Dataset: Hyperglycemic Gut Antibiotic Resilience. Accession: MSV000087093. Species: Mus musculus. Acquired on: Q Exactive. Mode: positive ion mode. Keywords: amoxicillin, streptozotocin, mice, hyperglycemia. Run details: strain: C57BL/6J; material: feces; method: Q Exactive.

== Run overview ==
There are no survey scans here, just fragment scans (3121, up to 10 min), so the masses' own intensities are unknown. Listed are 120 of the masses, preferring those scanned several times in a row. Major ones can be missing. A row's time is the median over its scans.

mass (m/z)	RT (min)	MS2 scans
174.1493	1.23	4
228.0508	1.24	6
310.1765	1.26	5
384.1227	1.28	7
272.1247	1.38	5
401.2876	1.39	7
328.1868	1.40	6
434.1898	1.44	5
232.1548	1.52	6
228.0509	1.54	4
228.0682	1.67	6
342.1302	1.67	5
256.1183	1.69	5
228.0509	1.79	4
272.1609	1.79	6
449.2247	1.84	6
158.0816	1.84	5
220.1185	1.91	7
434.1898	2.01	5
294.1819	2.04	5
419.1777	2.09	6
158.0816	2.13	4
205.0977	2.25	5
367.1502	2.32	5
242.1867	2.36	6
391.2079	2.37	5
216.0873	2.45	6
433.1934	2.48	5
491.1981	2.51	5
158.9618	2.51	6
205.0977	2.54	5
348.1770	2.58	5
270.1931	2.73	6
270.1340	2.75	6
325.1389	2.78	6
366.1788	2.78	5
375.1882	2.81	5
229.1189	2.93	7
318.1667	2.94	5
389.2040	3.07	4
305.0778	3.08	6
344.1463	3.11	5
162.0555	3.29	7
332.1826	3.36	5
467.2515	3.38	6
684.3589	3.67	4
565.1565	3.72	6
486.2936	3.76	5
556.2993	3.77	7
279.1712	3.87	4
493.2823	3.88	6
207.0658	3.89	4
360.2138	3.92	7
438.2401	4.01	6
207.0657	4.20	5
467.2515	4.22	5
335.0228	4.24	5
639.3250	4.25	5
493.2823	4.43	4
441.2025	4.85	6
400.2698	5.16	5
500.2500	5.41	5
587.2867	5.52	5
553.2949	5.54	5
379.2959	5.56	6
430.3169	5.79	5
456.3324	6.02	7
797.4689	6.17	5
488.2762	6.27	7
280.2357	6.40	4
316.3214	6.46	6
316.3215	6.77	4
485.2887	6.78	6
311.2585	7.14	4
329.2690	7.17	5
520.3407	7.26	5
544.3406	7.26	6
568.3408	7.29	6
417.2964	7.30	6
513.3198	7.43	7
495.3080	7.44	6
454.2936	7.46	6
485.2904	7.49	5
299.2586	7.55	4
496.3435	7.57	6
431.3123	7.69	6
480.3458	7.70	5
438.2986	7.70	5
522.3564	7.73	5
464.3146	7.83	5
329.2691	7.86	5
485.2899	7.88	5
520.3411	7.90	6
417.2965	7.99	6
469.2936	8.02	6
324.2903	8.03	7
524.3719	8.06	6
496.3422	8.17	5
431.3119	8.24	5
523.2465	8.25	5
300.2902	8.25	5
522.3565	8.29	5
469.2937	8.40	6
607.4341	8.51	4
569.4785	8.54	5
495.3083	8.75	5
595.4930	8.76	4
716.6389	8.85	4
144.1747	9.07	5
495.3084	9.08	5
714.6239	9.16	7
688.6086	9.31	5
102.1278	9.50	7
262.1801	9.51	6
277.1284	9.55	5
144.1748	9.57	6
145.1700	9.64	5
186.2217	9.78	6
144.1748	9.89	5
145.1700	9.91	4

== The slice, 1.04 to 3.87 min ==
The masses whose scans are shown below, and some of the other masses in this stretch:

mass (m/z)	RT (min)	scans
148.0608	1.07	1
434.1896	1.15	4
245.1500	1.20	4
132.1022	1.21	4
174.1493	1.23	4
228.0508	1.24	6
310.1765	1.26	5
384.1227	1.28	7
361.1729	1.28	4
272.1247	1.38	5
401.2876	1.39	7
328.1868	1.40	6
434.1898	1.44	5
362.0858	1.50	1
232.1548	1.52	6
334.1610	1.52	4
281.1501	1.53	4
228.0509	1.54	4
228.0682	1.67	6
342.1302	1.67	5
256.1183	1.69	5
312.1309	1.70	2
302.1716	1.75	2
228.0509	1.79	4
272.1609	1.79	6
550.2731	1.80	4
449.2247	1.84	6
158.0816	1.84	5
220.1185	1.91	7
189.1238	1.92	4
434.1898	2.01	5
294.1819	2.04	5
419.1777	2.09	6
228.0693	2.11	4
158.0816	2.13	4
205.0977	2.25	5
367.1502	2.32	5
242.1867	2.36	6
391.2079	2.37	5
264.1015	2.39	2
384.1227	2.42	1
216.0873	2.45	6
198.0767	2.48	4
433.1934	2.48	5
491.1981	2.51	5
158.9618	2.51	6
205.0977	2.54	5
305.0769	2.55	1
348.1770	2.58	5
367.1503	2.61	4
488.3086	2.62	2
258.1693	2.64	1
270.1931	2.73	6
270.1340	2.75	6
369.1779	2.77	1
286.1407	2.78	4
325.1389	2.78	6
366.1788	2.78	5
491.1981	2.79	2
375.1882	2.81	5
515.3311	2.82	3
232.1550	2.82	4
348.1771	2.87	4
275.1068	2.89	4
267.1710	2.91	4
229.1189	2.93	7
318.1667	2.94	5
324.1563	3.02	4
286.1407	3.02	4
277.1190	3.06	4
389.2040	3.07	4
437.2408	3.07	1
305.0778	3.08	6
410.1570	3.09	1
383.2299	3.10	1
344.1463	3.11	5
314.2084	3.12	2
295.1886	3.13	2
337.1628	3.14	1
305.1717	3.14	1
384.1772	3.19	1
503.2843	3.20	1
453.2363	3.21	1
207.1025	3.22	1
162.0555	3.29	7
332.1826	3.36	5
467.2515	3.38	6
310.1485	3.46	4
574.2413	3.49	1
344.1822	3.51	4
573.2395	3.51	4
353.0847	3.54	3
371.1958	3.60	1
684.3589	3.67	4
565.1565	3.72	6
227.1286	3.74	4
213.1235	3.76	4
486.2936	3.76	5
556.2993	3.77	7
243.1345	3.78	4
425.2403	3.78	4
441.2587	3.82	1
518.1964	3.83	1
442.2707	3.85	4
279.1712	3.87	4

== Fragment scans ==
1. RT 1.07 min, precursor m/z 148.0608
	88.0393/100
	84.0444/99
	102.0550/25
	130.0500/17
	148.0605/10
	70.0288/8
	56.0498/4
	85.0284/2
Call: Precursor loses H2O to 130.0500, CH2O2 to 102.0550, C2H4O2 to 88.0393, CH2O2 + H2O to 84.0444. [M+H]+ of C5H9NO4; best candidate, uncertain: glutamic acid, NC(CCC(=O)O)C(=O)O. Class: Carboxylic acids and derivatives.
Candidates for C5H9NO4 [M+H]+, with the chance of each: glutamic acid, NC(CCC(=O)O)C(=O)O, p=0.51; CC(N)(CC(=O)O)C(=O)O, p=0.08; 3-Aminopentanedioic acid, NC(CC(=O)O)CC(=O)O, p=0.07; N-methyl-d-aspartic acid, CNC(CC(=O)O)C(=O)O, p=0.03; none of these, p=0.31

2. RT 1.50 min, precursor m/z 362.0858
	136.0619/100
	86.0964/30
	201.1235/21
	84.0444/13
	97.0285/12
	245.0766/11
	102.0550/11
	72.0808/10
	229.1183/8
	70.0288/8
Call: Likely formula C11H16N5O7P ([M+H]+, ion C11H17N5O7P+).
Candidates for C11H16N5O7P [M+H]+, with the chance of each: COP(=O)(O)OCC1OC(n2cnc3c(N)ncnc32)C(O)C1O, p=0.21; 2'-O-methyladenosine 5'-monophosphate, COC1C(O)C(COP(=O)(O)O)OC1n1cnc2c(N)ncnc21, p=0.04; none of these, p=0.75

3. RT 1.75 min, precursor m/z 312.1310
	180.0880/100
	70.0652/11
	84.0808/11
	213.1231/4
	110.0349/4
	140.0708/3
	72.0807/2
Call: Precursor loses C5H8O4 to 180.0880. Likely N2,N2-Dimethylguanosine, CN(C)c1nc2c(ncn2C2OC(CO)C(O)C2O)c(=O)[nH]1 or a close isomer (C12H17N5O5, [M+H]+). Class: Purine nucleosides.
Candidates for C12H17N5O5 [M+H]+, with the chance of each: N2,N2-Dimethylguanosine, CN(C)c1nc2c(ncn2C2OC(CO)C(O)C2O)c(=O)[nH]1, p=0.19; none of these, p=0.81

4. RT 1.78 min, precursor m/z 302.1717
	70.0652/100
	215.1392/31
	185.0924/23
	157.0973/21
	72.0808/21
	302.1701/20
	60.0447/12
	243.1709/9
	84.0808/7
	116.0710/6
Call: Likely Ser-Pro-Val, CC(C)C(NC(=O)C1CCCN1C(=O)C(N)CO)C(=O)O or a close isomer (C13H23N3O5, [M+H]+). Class: Carboxylic acids and derivatives.

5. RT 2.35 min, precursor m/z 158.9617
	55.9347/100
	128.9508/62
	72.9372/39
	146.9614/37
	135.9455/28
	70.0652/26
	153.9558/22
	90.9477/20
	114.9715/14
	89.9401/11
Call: Reads as salt cluster ion.

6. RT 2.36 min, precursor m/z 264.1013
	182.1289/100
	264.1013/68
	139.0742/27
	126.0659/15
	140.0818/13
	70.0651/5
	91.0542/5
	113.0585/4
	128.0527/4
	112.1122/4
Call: By mass alone: 140.0818 C6H10N3O+, 126.0659 C5H8N3O+, 70.0651 C4H8N+. Candidate ion formulas, none certain: C9H18N3O4S+, score 0.71.

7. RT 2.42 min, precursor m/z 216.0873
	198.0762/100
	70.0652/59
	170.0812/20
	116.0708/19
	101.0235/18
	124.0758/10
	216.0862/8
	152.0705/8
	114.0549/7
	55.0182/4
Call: Precursor loses H2O to 198.0762, CH2O2 to 170.0812. Likely Succinyl-L-proline, O=C(O)CCC(=O)N1CCCC1C(=O)O (C9H13NO5, [M+H]+). Class: Carboxylic acids and derivatives.
Candidates for C9H13NO5 [M+H]+, with the chance of each: Succinyl-L-proline, O=C(O)CCC(=O)N1CCCC1C(=O)O, p=0.78; none of these, p=0.22

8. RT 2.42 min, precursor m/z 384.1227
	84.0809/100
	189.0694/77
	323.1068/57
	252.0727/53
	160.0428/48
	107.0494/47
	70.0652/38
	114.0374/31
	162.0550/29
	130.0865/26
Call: Likely formula C16H21N3O6S ([M+H]+, ion C16H22N3O6S+).
Candidates for C16H21N3O6S [M+H]+, with the chance of each: amoxicilloic acid, CC1(C)SC(C(NC(=O)C(N)c2ccc(O)cc2)C(=O)O)NC1C(=O)O, p=0.50; CC(C)(S)C(N=CC(NC(=O)C(N)c1ccc(O)cc1)C(=O)O)C(=O)O, p=0.04; none of these, p=0.46

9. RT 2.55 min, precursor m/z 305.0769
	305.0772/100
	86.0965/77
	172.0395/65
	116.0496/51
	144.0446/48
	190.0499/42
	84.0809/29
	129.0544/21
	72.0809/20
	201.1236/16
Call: Likely formula C14H12N2O6 ([M+H]+, ion C14H13N2O6+). Class: Carboxylic acids and derivatives.

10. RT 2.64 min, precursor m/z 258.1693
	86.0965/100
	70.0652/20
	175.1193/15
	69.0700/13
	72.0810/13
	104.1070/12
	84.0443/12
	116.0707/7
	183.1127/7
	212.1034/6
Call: By mass alone: 104.1070 C5H14NO+, 86.0965 C5H12N+, 72.0810 C4H10N+, 70.0652 C4H8N+, 69.0700 C5H9+. Often a marker: 86.0965 (leucine or isoleucine immonium), 70.0652 (proline immonium); isomers are possible.

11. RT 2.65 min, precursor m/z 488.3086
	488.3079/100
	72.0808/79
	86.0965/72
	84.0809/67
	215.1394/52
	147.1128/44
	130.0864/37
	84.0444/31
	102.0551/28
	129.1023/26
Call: Likely formula C22H41N5O7 ([M+H]+, ion C22H42N5O7+). Class: Polypeptides.
Candidates for C22H41N5O7 [M+H]+, with the chance of each: CC(C)CC(NC(=O)C(N)CCC(=O)O)C(=O)NC(C(=O)NC(CCCCN)C(=O)O)C(C)C (in silico), p=0.05; CCC(C)C(NC(=O)C(N)CCC(=O)O)C(=O)NC(C(=O)NC(CCCCN)C(=O)O)C(C)C (in silico), p=0.03; CC(C)CC(N)C(=O)NC(CCC(=O)O)C(=O)NC(C(=O)NC(CCCCN)C(=O)O)C(C)C (in silico), p=0.03; none of these, p=0.89

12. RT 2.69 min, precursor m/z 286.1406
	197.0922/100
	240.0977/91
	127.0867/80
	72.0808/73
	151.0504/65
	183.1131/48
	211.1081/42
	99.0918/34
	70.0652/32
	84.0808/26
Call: Precursor loses C2H6O to 240.0977, C2H5NO2 to 211.1081. Tentative composition C12H20N3O5+.
Candidates for C12H19N3O5 [M+H]+, with the chance of each: CC(NC(=O)CC1N=C(O)C(C(C)C)N=C1O)C(=O)O (in silico), p=0.09; Glycyl-prolyl-hydroxyproline, NCC(=O)N1CCCC1C(=O)N1CC(O)CC1C(=O)O, p=0.05; none of these, p=0.86

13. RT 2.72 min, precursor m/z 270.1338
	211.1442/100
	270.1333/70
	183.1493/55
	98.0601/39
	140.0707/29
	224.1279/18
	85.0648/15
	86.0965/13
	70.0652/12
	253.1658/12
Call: Precursor loses CH2O2 to 224.1279. The ion is C13H20NO5+. A better scan would help confirm this.

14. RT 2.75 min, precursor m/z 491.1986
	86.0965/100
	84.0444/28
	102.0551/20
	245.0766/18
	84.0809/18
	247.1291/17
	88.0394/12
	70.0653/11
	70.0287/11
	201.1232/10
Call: Likely formula C19H30N4O11 ([M+H]+, ion C19H31N4O11+).
Candidates for C19H30N4O11 [M+H]+, with the chance of each: CC(C)CC(NC(=O)C(CC(=O)O)NC(=O)C(N)CC(=O)O)C(=O)NC(CCC(=O)O)C(=O)O (in silico), p=0.07; Asp-Leu-Glu-Asp, CC(C)CC(NC(=O)C(N)CC(=O)O)C(=O)NC(CCC(=O)O)C(=O)NC(CC(=O)O)C(=O)O, p=0.03; none of these, p=0.90

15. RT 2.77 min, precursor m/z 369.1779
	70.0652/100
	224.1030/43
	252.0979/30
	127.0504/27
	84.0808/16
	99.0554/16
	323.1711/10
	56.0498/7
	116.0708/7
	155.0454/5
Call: Likely formula C16H24N4O6 ([M+H]+, ion C16H25N4O6+). Class: Carboxylic acids and derivatives.

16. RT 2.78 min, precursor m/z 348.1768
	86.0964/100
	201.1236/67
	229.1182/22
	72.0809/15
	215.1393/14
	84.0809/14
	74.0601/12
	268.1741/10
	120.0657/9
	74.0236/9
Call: Tentatively Ile-Asp-Thr, CCC(C)C(N)C(=O)NC(CC(=O)O)C(=O)NC(C(=O)O)C(C)O or a related isomer (C14H25N3O7, [M+H]+). Class: Polypeptides.
Candidates for C14H25N3O7 [M+H]+, with the chance of each: Ile-Asp-Thr, CCC(C)C(N)C(=O)NC(CC(=O)O)C(=O)NC(C(=O)O)C(C)O, p=0.35; Leu-Asp-Thr, CC(C)CC(N)C(=O)NC(CC(=O)O)C(=O)NC(C(=O)O)C(C)O, p=0.05; none of these, p=0.60

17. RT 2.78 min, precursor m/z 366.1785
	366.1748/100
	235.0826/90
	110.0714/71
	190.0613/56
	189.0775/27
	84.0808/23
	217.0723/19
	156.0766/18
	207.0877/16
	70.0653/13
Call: By mass alone: 156.0766 C6H10N3O2+, 110.0714 C5H8N3+, 84.0808 C5H10N+, 70.0653 C4H8N+. Often a marker: 110.0714 (histidine immonium), 84.0808 (lysine or pipecolate immonium); isomers are possible. Candidate ion formulas, none certain: C16H24N5O5+, score 0.26.

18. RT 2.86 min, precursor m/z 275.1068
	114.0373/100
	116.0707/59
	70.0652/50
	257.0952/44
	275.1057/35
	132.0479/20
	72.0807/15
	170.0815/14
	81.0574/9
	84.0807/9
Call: Precursor loses H2O to 257.0952. Likely formula C11H18N2O4S ([M+H]+, ion C11H19N2O4S+). Class: Carboxylic acids and derivatives.

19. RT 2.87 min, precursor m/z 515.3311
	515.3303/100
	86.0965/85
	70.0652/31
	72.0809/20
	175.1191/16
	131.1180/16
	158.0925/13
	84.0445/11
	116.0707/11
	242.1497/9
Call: Tentative composition C22H43N8O6+.

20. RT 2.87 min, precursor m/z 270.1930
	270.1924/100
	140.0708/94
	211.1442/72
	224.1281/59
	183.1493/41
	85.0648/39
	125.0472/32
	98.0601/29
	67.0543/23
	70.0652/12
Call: Tentatively cyclo(L-Leu-Arg), CC(C)CC1NC(=O)C(CCCNC(=N)N)NC1=O or a related isomer (C12H23N5O2, [M+H]+). Class: Carboxylic acids and derivatives.
Candidates for C12H23N5O2 [M+H]+, with the chance of each: cyclo(L-Leu-Arg), CC(C)CC1NC(=O)C(CCCNC(=N)N)NC1=O, p=0.41; CCC(C)C1NC(=O)C(CCCNC(=N)N)NC1=O (in silico), p=0.05; none of these, p=0.54

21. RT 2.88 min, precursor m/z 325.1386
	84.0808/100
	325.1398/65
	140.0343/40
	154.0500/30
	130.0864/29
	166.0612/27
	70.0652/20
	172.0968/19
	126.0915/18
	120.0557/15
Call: By mass alone: 154.0500 C7H8NO3+, 140.0343 C6H6NO3+, 130.0864 C6H12NO2+, 84.0808 C5H10N+, 70.0652 C4H8N+. Often a marker: 84.0808 (lysine or pipecolate immonium), 70.0652 (proline immonium); isomers are possible. Candidate ion formulas, none certain: C15H21N2O6+, score 0.40.

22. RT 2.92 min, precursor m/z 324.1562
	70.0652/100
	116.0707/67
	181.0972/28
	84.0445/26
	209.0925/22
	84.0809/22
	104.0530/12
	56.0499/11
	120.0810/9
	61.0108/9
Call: Likely formula C15H21N3O5 ([M+H]+, ion C15H22N3O5+).
Candidates for C15H21N3O5 [M+H]+, with the chance of each: O=C1CCC(C(=O)N2CCCC2C(=O)N2CCCC2C(=O)O)N1 (in silico), p=0.17; none of these, p=0.83

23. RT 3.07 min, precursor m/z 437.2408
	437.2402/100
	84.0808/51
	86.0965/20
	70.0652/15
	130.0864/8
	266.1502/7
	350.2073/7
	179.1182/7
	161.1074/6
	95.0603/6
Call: By mass alone: 161.1074 C10H13N2+, 130.0864 C6H12NO2+, 86.0965 C5H12N+, 84.0808 C5H10N+, 70.0652 C4H8N+. Often a marker: 86.0965 (leucine or isoleucine immonium), 84.0808 (lysine or pipecolate immonium), 70.0652 (proline immonium); isomers are possible. Candidate ion formulas, none certain: C21H33N4O6+, score 0.40.

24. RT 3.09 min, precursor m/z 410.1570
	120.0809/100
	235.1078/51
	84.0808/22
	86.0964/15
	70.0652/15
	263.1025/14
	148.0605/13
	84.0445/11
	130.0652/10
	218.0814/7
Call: Likely Asp-Phe-Glu, NC(CC(=O)O)C(=O)NC(Cc1ccccc1)C(=O)NC(CCC(=O)O)C(=O)O or a close isomer (C18H23N3O8, [M+H]+).

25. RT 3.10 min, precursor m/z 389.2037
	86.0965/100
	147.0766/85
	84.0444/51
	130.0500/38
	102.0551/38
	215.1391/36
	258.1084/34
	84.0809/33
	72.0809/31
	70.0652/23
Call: Tentatively Leu-Glu-Gln, CC(C)CC(N)C(=O)NC(CCC(=O)O)C(=O)NC(CCC(N)=O)C(=O)O or a related isomer (C16H28N4O7, [M+H]+).

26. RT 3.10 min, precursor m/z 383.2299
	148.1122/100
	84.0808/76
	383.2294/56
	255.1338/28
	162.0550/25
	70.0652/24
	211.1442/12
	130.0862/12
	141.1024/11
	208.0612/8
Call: Likely formula C18H30N4O5 ([M+H]+, ion C18H31N4O5+). Class: Carboxylic acids and derivatives. A better scan would help confirm this.

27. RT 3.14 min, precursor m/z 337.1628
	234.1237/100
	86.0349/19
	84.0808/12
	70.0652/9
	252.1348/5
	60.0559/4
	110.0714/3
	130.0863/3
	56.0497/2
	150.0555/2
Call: By mass alone: 84.0808 C5H10N+, 70.0652 C4H8N+.

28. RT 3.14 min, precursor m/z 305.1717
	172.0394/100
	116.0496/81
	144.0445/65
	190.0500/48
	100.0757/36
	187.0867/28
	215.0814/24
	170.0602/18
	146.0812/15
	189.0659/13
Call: Likely formula C13H24N2O6 ([M+H]+, ion C13H25N2O6+). Class: Carboxylic acids and derivatives.

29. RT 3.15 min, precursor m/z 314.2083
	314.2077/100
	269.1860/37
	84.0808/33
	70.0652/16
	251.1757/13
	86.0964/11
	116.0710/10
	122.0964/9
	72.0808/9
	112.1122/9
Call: Precursor loses CH3NO to 269.1860. Tentative composition C15H28N3O4+. This spectrum alone may not be enough to confirm it.
Candidates for C15H27N3O4 [M+H]+, with the chance of each: Val-Val-Pro, CC(C)C(N)C(=O)NC(C(=O)N1CCCC1C(=O)O)C(C)C, p=0.32; none of these, p=0.68

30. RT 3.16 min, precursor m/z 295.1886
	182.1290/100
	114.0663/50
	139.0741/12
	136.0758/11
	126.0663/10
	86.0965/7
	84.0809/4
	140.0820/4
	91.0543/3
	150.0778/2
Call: By mass alone: 126.0663 C5H8N3O+, 114.0663 C4H8N3O+, 86.0965 C5H12N+. Candidate ion formulas, none certain: C13H23N6O2+, score 0.13.

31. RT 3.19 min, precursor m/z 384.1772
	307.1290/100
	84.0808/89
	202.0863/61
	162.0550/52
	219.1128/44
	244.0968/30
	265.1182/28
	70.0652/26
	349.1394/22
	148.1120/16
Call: Precursor loses H2O + NH3 to 349.1394. Tentative composition C17H26N3O7+.

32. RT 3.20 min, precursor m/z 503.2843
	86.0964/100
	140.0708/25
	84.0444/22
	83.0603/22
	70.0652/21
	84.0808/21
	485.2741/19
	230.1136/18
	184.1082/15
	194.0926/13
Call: Precursor loses H2O to 485.2741. Likely formula C21H38N6O8 ([M+H]+, ion C21H39N6O8+).
Candidates for C21H38N6O8 [M+H]+, with the chance of each: CC(C)CC(NC(=O)C(C)NC(=O)C(NC(=O)C(N)CCC(N)=O)C(C)O)C(=O)NC(C)C(=O)O (in silico), p=0.12; none of these, p=0.88

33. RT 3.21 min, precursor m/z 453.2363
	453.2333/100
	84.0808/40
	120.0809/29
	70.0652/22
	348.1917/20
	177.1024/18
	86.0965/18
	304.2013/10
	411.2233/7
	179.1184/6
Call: By mass alone: 120.0809 C8H10N+, 86.0965 C5H12N+, 84.0808 C5H10N+, 70.0652 C4H8N+. Often a marker: 120.0809 (phenylalanine immonium), 86.0965 (leucine or isoleucine immonium), 84.0808 (lysine or pipecolate immonium); isomers are possible.

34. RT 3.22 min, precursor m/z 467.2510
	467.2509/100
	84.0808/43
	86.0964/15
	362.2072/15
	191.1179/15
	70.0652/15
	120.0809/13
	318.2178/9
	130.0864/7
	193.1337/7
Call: Tentative composition C22H35N4O7+. A better scan would help confirm this.

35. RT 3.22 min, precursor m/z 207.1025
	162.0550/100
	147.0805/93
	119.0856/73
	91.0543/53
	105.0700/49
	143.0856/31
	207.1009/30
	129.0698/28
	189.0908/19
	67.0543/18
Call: Precursor loses H2O to 189.0908, C2H4O2 to 147.0805, CH2O2 + H2O to 143.0856. The ion is C12H15O3+.

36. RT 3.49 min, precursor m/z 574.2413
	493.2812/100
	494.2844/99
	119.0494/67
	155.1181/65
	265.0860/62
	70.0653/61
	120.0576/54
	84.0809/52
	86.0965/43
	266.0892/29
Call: Precursor loses SO3 to 494.2844. By mass alone: 155.1181 C8H15N2O+, 86.0965 C5H12N+, 84.0809 C5H10N+, 70.0653 C4H8N+. Often a marker: 86.0965 (leucine or isoleucine immonium), 84.0809 (lysine or pipecolate immonium), 70.0653 (proline immonium); isomers are possible.

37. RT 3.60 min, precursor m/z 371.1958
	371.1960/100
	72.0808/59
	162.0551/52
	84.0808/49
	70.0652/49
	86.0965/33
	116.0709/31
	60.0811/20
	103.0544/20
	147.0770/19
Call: Likely formula C21H27N2O4 ([M]+, ion C21H27N2O4+). A better scan would help confirm this.
Candidates for C21H27N2O4 [M]+, with the chance of each: C[N+](C)(C)C(Cc1ccccc1)C(=O)NC(Cc1ccc(O)cc1)C(=O)O (in silico), p=0.12; none of these, p=0.88

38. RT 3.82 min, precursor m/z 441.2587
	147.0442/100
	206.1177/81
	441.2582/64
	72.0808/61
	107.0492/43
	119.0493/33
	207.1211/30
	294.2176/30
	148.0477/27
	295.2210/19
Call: Likely formula C25H33N3O4 ([M+H]+, ion C25H34N3O4+). The selected precursor is its M+1 isotope peak.

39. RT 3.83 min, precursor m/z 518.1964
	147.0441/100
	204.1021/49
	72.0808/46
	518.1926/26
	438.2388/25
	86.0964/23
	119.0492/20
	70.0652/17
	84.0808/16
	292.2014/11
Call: Precursor loses SO3 to 438.2388. Likely formula C25H31N3O7S ([M+H]+, ion C25H32N3O7S+).

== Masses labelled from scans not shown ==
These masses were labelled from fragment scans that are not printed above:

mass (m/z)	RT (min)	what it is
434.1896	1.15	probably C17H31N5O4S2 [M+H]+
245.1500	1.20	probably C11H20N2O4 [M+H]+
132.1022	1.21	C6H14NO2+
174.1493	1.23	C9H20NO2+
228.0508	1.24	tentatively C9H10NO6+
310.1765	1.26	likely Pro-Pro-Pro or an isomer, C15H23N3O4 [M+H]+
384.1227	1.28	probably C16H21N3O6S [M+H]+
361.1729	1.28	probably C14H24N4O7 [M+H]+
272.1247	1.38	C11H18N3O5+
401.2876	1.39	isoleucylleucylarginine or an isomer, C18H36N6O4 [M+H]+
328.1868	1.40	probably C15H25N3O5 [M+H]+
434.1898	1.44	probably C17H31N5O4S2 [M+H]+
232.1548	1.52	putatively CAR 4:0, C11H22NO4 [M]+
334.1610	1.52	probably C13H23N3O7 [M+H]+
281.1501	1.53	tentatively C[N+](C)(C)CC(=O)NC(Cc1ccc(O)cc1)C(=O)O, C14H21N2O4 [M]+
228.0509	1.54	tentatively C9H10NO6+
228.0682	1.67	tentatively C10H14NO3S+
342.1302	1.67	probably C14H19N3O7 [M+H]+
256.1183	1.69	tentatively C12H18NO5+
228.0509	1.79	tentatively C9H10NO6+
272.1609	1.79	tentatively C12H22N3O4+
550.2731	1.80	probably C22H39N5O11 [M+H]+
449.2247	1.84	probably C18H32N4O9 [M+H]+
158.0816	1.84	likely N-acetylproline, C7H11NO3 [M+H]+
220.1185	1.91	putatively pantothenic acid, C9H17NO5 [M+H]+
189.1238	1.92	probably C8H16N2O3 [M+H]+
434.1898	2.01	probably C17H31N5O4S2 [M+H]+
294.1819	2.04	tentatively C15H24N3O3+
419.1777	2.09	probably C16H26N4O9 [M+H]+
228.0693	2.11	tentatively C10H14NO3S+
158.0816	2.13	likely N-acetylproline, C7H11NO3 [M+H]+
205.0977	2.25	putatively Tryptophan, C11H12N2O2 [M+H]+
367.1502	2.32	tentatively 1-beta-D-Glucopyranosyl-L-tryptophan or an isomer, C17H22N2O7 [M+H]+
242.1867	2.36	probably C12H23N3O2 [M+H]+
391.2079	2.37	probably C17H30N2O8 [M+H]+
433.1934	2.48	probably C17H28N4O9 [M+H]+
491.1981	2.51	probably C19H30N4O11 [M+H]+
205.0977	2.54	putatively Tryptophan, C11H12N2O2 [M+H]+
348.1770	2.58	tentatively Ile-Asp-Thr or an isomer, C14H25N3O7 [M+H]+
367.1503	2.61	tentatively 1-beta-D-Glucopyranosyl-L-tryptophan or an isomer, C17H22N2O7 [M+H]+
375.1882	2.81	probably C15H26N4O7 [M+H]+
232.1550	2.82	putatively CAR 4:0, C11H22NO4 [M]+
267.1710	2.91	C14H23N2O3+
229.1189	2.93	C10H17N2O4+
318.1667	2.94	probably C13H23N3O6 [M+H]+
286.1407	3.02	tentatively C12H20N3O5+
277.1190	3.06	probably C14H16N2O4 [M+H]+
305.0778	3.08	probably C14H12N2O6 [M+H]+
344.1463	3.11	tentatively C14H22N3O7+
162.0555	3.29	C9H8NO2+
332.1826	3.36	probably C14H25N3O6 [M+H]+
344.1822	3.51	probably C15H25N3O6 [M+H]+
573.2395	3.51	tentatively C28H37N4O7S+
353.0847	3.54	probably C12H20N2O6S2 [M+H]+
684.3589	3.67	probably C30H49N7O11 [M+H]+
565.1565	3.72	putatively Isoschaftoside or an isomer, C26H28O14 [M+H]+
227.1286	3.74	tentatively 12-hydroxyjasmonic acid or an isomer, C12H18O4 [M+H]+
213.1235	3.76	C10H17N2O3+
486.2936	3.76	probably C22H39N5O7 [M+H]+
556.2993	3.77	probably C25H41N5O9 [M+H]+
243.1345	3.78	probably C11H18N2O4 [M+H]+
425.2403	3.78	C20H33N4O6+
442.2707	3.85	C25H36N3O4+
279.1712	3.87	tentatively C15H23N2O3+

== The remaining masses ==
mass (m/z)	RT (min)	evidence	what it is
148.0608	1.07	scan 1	tentatively glutamic acid, C5H9NO4 [M+H]+
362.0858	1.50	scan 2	probably C11H16N5O7P [M+H]+
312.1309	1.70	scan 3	likely N2,N2-Dimethylguanosine or an isomer, C12H17N5O5 [M+H]+
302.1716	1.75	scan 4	likely Ser-Pro-Val or an isomer, C13H23N3O5 [M+H]+
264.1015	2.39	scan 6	unassigned
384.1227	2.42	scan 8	probably C16H21N3O6S [M+H]+
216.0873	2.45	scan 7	likely Succinyl-L-proline, C9H13NO5 [M+H]+
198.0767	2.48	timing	probably [M+H-H2O]+ of the molecule that gives 216.0873 (likely Succinyl-L-proline)
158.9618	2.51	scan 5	probably a salt cluster ion
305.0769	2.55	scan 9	probably C14H12N2O6 [M+H]+
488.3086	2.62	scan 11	probably C22H41N5O7 [M+H]+
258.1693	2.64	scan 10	unassigned
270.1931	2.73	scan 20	tentatively cyclo(L-Leu-Arg) or an isomer, C12H23N5O2 [M+H]+
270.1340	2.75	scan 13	probably C13H20NO5+
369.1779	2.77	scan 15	probably C16H24N4O6 [M+H]+
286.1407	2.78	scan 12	tentatively C12H20N3O5+
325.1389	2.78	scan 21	unassigned
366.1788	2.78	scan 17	unassigned
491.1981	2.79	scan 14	probably C19H30N4O11 [M+H]+
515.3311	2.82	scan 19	tentatively C22H43N8O6+
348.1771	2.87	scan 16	tentatively Ile-Asp-Thr or an isomer, C14H25N3O7 [M+H]+
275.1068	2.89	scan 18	probably C11H18N2O4S [M+H]+
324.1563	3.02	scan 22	probably C15H21N3O5 [M+H]+
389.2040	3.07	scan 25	tentatively Leu-Glu-Gln or an isomer, C16H28N4O7 [M+H]+
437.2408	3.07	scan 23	unassigned
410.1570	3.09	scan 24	likely Asp-Phe-Glu or an isomer, C18H23N3O8 [M+H]+
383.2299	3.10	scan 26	probably C18H30N4O5 [M+H]+
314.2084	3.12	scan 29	tentatively C15H28N3O4+
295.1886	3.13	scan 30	unassigned
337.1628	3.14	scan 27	unassigned
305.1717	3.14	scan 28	probably C13H24N2O6 [M+H]+
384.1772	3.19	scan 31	tentatively C17H26N3O7+
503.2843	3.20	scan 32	probably C21H38N6O8 [M+H]+
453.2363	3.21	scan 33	unassigned
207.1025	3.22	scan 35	C12H15O3+
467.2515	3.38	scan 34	tentatively C22H35N4O7+
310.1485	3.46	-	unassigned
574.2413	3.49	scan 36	unassigned
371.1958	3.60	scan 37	probably C21H27N2O4 [M]+
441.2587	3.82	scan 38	perhaps an isotope peak of C25H34N3O4+
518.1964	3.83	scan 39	probably C25H31N3O7S [M+H]+

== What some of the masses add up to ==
- At 2.45 min, 2 masses probably come from one molecule, likely Succinyl-L-proline (C9H13NO5): 216.0873 [M+H]+ and 198.0767 [M+H-H2O]+.